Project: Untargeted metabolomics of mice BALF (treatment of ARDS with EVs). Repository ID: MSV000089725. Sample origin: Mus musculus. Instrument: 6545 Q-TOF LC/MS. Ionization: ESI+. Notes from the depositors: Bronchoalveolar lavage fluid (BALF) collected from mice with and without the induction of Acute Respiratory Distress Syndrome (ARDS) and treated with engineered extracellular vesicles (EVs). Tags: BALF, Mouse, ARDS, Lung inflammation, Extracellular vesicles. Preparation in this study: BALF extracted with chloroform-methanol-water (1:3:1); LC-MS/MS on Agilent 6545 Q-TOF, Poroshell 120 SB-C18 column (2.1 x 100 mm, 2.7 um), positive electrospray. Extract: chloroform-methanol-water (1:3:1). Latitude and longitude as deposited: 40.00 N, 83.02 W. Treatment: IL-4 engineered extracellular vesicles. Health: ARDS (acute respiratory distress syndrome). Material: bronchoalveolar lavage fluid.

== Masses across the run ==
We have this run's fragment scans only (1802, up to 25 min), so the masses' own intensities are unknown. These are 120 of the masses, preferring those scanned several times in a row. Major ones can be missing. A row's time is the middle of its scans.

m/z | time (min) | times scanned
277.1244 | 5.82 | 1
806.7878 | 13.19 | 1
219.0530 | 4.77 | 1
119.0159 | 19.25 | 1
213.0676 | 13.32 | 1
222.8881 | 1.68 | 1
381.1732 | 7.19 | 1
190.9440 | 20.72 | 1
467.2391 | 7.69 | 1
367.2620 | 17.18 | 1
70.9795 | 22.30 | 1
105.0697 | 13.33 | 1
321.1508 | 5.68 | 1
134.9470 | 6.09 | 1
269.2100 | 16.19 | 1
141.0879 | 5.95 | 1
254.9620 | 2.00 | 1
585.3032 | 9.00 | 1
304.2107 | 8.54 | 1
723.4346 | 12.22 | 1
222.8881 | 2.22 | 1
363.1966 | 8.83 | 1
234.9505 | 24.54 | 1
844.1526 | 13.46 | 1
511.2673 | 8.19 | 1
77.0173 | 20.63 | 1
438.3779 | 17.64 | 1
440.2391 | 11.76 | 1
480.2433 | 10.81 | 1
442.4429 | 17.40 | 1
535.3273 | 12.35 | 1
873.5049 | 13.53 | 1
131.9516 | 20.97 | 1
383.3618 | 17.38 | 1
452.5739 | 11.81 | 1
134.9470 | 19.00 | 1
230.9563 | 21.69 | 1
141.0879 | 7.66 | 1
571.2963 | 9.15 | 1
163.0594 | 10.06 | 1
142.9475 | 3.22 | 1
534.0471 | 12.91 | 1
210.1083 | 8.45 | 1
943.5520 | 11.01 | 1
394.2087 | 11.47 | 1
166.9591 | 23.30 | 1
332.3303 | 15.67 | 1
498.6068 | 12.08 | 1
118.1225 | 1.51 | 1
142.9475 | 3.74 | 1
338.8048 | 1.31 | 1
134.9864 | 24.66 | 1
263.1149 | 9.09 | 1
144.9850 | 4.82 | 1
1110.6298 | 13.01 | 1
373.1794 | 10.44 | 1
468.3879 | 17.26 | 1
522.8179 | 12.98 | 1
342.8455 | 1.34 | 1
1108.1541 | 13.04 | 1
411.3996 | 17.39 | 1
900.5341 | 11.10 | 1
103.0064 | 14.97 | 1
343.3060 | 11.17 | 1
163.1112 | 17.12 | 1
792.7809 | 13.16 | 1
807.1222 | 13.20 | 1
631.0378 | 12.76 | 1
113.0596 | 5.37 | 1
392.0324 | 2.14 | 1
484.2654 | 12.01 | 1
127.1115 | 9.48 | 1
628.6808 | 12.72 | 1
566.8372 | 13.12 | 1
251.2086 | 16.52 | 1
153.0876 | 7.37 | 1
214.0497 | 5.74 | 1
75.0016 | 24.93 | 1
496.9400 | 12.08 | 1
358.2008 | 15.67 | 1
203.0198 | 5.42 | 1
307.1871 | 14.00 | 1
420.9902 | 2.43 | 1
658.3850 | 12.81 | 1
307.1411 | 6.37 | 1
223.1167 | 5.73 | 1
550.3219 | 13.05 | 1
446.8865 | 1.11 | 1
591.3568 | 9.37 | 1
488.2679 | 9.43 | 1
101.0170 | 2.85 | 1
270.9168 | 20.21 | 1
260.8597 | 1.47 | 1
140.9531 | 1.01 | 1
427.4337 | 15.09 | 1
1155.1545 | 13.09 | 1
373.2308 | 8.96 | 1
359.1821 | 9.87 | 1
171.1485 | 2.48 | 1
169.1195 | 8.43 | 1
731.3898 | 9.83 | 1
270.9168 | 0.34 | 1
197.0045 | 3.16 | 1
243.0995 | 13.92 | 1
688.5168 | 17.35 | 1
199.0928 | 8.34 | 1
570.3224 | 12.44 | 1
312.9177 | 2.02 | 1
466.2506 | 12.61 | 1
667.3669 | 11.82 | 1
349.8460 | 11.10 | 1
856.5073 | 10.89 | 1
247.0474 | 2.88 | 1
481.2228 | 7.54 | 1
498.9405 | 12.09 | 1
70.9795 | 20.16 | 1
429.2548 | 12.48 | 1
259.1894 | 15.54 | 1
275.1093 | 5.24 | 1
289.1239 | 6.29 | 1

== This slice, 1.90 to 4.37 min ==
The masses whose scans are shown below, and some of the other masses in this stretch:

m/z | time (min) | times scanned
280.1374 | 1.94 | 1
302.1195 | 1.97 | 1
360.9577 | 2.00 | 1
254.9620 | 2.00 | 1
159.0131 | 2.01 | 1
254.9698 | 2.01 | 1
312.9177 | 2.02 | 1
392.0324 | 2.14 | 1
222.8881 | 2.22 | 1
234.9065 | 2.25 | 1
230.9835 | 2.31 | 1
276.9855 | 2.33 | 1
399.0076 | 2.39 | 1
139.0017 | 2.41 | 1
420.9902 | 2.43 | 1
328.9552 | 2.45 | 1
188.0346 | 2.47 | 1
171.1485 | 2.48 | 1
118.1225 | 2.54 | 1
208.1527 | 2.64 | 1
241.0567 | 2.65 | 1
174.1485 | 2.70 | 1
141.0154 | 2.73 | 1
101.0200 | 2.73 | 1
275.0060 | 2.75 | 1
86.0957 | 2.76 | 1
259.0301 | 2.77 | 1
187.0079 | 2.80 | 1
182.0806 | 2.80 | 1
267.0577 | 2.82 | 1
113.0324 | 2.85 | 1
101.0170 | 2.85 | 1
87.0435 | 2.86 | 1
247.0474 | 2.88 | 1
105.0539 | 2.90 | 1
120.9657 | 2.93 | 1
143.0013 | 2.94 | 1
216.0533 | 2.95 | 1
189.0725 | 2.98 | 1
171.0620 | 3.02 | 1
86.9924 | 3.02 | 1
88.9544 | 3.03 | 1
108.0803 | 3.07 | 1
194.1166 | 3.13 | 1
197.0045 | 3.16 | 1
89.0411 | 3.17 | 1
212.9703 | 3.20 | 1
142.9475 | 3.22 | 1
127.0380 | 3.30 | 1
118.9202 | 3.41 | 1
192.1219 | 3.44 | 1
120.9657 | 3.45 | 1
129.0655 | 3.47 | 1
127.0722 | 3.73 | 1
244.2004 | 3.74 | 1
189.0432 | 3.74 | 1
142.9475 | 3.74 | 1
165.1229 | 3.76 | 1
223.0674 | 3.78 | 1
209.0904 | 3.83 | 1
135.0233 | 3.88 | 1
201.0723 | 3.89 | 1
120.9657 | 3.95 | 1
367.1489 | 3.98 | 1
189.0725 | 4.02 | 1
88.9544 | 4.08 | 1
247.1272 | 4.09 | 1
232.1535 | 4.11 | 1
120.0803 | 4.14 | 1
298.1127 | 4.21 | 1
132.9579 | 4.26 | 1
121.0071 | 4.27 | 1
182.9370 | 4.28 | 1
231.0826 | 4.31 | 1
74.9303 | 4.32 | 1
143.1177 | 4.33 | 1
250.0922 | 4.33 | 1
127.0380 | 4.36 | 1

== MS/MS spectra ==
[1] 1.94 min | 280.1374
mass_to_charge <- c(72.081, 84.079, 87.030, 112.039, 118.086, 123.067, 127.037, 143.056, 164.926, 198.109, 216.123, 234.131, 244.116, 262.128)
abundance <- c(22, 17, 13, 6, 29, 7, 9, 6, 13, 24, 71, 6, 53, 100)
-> C11H22NO7+; most likely C11H21NO7 as [M+H]+. No structure assigned. Likely class: Carboxylic acids and derivatives.
Peak assignments:
112.039 = C5H6NO2+
118.086 = C5H12NO2+ (loss of C6H10O5)
216.123 = C10H18NO4+ (loss of CH2O2 + H2O)
244.116 = C11H18NO5+ (loss of 2 H2O)
262.128 = C11H20NO6+ (loss of H2O)
Structure candidates for C11H21NO7 [M+H]+, most likely first:
N-(1-Deoxy-1-fructosyl)valine, CC(C)C(NCC1(O)OC(CO)C(O)C1O)C(=O)O 0.15
CC(C)C(NCC(=O)C(O)C(O)C(O)CO)C(=O)O 0.08
N-(1-deoxy-fructopyranos-1-yl)-valine betaine, CC(C)C(NCC1(O)OCC(O)C(O)C1O)C(=O)O 0.07
none of these 0.70

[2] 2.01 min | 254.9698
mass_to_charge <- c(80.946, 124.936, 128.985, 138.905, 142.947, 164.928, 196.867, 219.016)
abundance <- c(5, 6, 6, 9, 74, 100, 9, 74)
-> Likely inorganic or metal-containing ion.

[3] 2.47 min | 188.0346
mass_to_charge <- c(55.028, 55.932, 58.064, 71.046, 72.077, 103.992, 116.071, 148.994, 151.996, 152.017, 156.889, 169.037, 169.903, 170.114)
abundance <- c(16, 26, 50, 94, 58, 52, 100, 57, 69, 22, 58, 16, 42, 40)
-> No confident formula. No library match.

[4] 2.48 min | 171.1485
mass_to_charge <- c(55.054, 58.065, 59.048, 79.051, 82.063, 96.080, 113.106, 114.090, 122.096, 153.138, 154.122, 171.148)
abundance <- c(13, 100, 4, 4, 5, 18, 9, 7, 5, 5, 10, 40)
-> C9H19N2O+; most likely C9H18N2O as [M+H]+. No structure assigned.
Peak assignments:
55.054 = C4H7+ (loss of C5H12N2O)
58.065 = C3H8N+ (loss of C6H11NO)
59.048 = C3H7O+ (loss of C6H12N2)
96.080 = C6H10N+ (loss of C3H9NO)
122.096 = C8H12N+
153.138 = C9H17N2+ (loss of H2O)
154.122 = C9H16NO+ (loss of NH3)
171.148 = precursor
Structure candidates for C9H18N2O [M+H]+, most likely first:
CC1(C)CC(=NO)CC(C)(C)N1 0.38
none of these 0.62

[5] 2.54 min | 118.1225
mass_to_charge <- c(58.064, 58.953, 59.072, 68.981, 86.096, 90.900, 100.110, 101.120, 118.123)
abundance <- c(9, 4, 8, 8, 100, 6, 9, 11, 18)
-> Ion formula C6H16NO+; adduct and structure open.
Peak assignments:
58.064 = C3H8N+ (loss of C3H8O)
86.096 = C5H12N+ (loss of CH4O)
118.123 = precursor
Structure candidates for C6H15NO [M+H]+, most likely first:
N,N-diethylethanamine oxide, CC[N+]([O-])(CC)CC 0.10
none of these 0.90

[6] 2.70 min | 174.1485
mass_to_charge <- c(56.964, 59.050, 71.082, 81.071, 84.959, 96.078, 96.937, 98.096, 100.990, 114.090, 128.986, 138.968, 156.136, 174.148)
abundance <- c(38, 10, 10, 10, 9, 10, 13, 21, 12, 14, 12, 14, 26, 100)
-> Ion formula C9H20NO2+; adduct and structure open.

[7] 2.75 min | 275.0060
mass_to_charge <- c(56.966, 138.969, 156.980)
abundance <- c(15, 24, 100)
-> Likely inorganic or metal-containing ion.

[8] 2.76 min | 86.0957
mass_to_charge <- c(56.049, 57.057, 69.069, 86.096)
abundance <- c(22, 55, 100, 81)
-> Ion formula C5H12N+; adduct and structure open.
Peak assignments:
56.049 = C3H6N+ (loss of C2H6)
69.069 = C5H9+ (loss of NH3)
86.096 = precursor

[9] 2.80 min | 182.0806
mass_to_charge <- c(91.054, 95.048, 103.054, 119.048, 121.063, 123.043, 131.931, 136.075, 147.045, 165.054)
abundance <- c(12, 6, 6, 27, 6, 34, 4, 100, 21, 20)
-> Ion formula C9H12NO3+; adduct and structure open. Likely class: Carboxylic acids and derivatives.
Peak assignments:
91.054 = C7H7+ (loss of C2H5NO3)
95.048 = C6H7O+ (loss of C3H5NO2)
103.054 = C8H7+ (loss of CH5NO3)
119.048 = C8H7O+ (loss of CH5NO2)
121.063 = C8H9O+ (loss of CH3NO2)
123.043 = C7H7O2+ (loss of C2H5NO)
136.075 = C8H10NO+ (loss of CH2O2)
165.054 = C9H9O3+ (loss of NH3)

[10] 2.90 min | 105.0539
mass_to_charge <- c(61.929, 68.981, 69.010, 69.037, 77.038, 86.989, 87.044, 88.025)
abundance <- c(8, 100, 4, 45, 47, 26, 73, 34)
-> C4H9O3+; most likely C4H8O3 as [M+H]+. No structure assigned. Much of the strong signal is not assigned to this ion.

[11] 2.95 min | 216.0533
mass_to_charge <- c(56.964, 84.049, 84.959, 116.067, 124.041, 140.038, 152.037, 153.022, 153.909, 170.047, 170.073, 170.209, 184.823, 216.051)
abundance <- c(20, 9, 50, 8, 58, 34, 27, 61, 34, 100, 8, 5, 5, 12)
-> Precursor loses CH2O2 to 170.047, CH2O2 + H2O to 152.037. No confident formula. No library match.

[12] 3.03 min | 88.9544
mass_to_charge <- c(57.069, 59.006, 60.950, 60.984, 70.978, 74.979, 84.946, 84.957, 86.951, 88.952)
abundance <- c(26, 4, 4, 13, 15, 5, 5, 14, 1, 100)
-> Likely inorganic or metal-containing ion.

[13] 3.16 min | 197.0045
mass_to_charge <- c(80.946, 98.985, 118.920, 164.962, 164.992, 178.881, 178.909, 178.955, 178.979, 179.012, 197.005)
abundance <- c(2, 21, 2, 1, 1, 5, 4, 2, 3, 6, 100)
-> Likely inorganic or metal-containing ion.

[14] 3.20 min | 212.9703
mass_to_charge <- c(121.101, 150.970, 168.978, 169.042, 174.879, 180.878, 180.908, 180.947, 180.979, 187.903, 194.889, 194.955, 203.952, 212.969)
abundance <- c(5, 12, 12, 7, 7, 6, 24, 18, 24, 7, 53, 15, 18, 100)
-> Likely inorganic or metal-containing ion.

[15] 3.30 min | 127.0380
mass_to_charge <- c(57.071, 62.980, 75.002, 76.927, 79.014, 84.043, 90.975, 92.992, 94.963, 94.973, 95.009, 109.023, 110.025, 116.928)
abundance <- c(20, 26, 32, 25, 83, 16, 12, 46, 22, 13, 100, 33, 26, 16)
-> Tentative composition C6H7O3+. This scan alone may not settle the call. Much of the strong signal is not assigned to this ion.

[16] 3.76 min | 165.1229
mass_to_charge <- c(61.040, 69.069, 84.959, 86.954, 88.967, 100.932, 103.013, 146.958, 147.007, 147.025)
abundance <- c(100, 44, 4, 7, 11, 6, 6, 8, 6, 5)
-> Tentative composition C6H17N2O3+.
Peak assignments:
69.069 = C5H9+

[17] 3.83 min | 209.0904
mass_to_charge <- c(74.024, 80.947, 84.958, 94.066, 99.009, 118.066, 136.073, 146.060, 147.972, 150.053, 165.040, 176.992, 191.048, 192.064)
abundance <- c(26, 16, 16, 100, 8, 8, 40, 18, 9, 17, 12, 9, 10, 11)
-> Tentatively Kynurenine, Nc1ccccc1C(=O)CC(N)C(=O)O (C10H12N2O3, [M+H]+).

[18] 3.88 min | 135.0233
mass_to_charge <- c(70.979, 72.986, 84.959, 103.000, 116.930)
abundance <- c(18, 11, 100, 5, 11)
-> Likely inorganic or metal-containing ion.

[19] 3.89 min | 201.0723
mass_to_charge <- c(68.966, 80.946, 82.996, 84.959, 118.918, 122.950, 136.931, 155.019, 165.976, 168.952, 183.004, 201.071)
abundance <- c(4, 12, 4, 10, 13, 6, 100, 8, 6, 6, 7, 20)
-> Likely inorganic or metal-containing ion.

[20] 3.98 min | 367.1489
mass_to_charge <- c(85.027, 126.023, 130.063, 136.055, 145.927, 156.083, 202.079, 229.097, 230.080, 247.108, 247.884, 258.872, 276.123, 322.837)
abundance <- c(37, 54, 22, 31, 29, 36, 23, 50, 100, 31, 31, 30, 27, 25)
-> Tentative composition C17H23N2O7+. This scan alone may not settle the call. Much of the strong signal is not assigned to this ion.

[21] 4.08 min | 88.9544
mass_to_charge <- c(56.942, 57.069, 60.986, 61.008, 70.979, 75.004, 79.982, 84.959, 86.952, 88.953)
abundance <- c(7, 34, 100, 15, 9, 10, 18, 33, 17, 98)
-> Likely inorganic or metal-containing ion.

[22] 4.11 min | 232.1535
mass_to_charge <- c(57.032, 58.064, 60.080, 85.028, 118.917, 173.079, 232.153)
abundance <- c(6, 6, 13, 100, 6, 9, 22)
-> CAR 4:0, C11H22NO4, [M]+ (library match). Belongs to acylcarnitine.
Peak assignments:
60.080 = C3H10N+ (loss of C8H12O4)
85.028 = C4H5O2+ (loss of C7H17NO2)
173.079 = C8H13O4+ (loss of C3H9N)
232.153 = precursor

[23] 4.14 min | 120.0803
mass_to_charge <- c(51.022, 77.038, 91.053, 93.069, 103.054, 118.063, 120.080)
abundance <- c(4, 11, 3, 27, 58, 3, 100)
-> Ion formula C8H10N+; adduct and structure open.
Peak assignments:
51.022 = C4H3+ (loss of C4H7N)
77.038 = C6H5+ (loss of C2H5N)
91.053 = C7H7+ (loss of CH3N)
93.069 = C7H9+ (loss of HCN)
103.054 = C8H7+ (loss of NH3)
120.080 = precursor

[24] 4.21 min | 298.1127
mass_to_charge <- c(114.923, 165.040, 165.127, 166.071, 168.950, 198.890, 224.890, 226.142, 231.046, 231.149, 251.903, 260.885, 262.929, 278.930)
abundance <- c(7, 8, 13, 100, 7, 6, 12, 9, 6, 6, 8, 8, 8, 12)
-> Tentative composition C11H16N5O5+. Likely class: Purine nucleosides.
Peak assignments:
165.040 = C6H5N4O2+ (loss of C5H11NO3)
166.071 = C6H8N5O+ (loss of C5H8O4)

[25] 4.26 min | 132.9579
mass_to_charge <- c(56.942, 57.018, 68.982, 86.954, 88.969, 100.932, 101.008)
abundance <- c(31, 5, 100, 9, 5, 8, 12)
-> Likely inorganic or metal-containing ion.

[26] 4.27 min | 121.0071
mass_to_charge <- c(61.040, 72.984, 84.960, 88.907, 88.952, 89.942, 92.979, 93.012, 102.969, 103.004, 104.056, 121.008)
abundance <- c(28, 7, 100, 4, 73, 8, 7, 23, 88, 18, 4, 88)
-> Likely inorganic or metal-containing ion.

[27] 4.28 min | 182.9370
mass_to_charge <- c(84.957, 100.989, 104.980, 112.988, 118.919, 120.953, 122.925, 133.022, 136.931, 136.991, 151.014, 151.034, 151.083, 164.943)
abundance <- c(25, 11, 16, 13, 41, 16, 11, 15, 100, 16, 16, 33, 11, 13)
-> Tentative composition C5H2ClNaO2P+. Much of the strong signal is not assigned to this ion.

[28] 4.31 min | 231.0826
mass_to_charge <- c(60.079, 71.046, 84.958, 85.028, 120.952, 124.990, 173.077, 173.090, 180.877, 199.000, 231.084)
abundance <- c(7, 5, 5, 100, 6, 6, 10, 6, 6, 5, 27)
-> No confident formula. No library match.

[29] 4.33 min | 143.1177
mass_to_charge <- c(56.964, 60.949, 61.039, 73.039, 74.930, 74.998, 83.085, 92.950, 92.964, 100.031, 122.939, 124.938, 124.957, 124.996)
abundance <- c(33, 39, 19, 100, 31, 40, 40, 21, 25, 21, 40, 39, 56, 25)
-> Tentative composition C7H15N2O+. Much of the strong signal is not assigned to this ion.

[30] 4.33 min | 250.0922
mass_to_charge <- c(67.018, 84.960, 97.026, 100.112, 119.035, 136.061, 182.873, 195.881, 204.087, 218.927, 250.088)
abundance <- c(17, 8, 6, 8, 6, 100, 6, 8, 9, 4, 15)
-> No confident formula. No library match.

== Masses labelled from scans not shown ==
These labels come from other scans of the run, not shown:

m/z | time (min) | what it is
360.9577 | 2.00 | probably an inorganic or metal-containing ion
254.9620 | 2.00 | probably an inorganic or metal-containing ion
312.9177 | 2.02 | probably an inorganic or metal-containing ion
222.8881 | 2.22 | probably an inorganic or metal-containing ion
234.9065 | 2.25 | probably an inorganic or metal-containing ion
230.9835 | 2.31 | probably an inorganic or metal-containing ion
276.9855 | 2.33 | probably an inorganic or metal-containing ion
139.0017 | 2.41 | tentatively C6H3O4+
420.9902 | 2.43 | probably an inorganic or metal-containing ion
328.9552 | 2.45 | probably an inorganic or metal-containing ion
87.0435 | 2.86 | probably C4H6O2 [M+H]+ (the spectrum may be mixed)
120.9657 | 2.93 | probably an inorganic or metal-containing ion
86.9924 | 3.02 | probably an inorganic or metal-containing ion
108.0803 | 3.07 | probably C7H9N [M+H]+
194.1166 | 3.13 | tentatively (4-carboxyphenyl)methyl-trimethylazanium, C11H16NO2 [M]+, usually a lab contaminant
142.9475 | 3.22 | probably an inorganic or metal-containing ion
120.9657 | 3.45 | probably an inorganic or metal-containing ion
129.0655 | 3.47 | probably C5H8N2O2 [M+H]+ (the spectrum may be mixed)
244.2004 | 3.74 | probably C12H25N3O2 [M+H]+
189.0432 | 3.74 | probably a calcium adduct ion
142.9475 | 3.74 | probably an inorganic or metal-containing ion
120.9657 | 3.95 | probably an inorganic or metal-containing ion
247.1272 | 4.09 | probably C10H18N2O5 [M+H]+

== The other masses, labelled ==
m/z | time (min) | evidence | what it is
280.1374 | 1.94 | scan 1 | probably C11H21NO7 [M+H]+
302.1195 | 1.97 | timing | probably [M+Na]+ of the molecule that gives 280.1374 (C11H21NO7)
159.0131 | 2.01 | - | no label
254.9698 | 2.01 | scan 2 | probably an inorganic or metal-containing ion
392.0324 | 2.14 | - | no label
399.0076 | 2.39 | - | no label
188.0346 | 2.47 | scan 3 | no label
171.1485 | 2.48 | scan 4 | probably C9H18N2O [M+H]+
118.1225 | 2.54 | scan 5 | C6H16NO+
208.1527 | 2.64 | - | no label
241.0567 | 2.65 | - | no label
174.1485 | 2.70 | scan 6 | probably C9H20NO2+
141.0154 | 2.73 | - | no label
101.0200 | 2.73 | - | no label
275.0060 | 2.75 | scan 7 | probably an inorganic or metal-containing ion
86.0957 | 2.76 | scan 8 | C5H12N+
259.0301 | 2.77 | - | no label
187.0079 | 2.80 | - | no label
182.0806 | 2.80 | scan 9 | C9H12NO3+
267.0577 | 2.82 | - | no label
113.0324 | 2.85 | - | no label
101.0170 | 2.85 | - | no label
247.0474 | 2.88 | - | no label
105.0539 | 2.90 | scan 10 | probably C4H8O3 [M+H]+ (the spectrum may be mixed)
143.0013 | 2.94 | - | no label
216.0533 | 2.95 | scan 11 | no label
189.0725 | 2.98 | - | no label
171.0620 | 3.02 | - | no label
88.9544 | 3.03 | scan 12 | probably an inorganic or metal-containing ion
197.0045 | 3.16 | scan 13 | probably an inorganic or metal-containing ion
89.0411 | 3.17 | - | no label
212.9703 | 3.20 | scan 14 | probably an inorganic or metal-containing ion
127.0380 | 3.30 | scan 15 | tentatively C6H7O3+ (the spectrum may be mixed)
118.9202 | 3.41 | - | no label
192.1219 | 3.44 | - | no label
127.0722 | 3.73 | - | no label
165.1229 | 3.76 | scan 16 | tentatively C6H17N2O3+
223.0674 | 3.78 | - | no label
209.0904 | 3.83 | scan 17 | tentatively Kynurenine, C10H12N2O3 [M+H]+
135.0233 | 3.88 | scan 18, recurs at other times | probably an inorganic or metal-containing ion (perhaps background, or a peak's tail)
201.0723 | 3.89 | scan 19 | probably an inorganic or metal-containing ion
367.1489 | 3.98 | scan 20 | tentatively C17H23N2O7+ (the spectrum may be mixed)
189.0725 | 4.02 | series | likely a PEG-type polymer or detergent, in a series with steps of C2H4O
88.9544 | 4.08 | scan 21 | probably an inorganic or metal-containing ion
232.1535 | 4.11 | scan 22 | putatively CAR 4:0, C11H22NO4 [M]+
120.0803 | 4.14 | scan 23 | C8H10N+
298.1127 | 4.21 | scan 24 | tentatively C11H16N5O5+
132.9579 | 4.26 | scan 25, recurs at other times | probably an inorganic or metal-containing ion (perhaps background, or a peak's tail)
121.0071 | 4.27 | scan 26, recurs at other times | probably an inorganic or metal-containing ion (perhaps background, or a peak's tail)
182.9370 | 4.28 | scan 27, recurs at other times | tentatively C5H2ClNaO2P+ (the spectrum may be mixed) (perhaps background, or a peak's tail)
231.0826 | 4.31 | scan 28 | no label
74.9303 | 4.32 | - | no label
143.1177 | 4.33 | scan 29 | tentatively C7H15N2O+ (the spectrum may be mixed)
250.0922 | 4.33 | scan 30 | no label
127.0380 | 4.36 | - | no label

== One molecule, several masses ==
- At 1.94 min, 2 masses probably come from one molecule, C11H21NO7: 280.1374 [M+H]+ and 302.1195 [M+Na]+.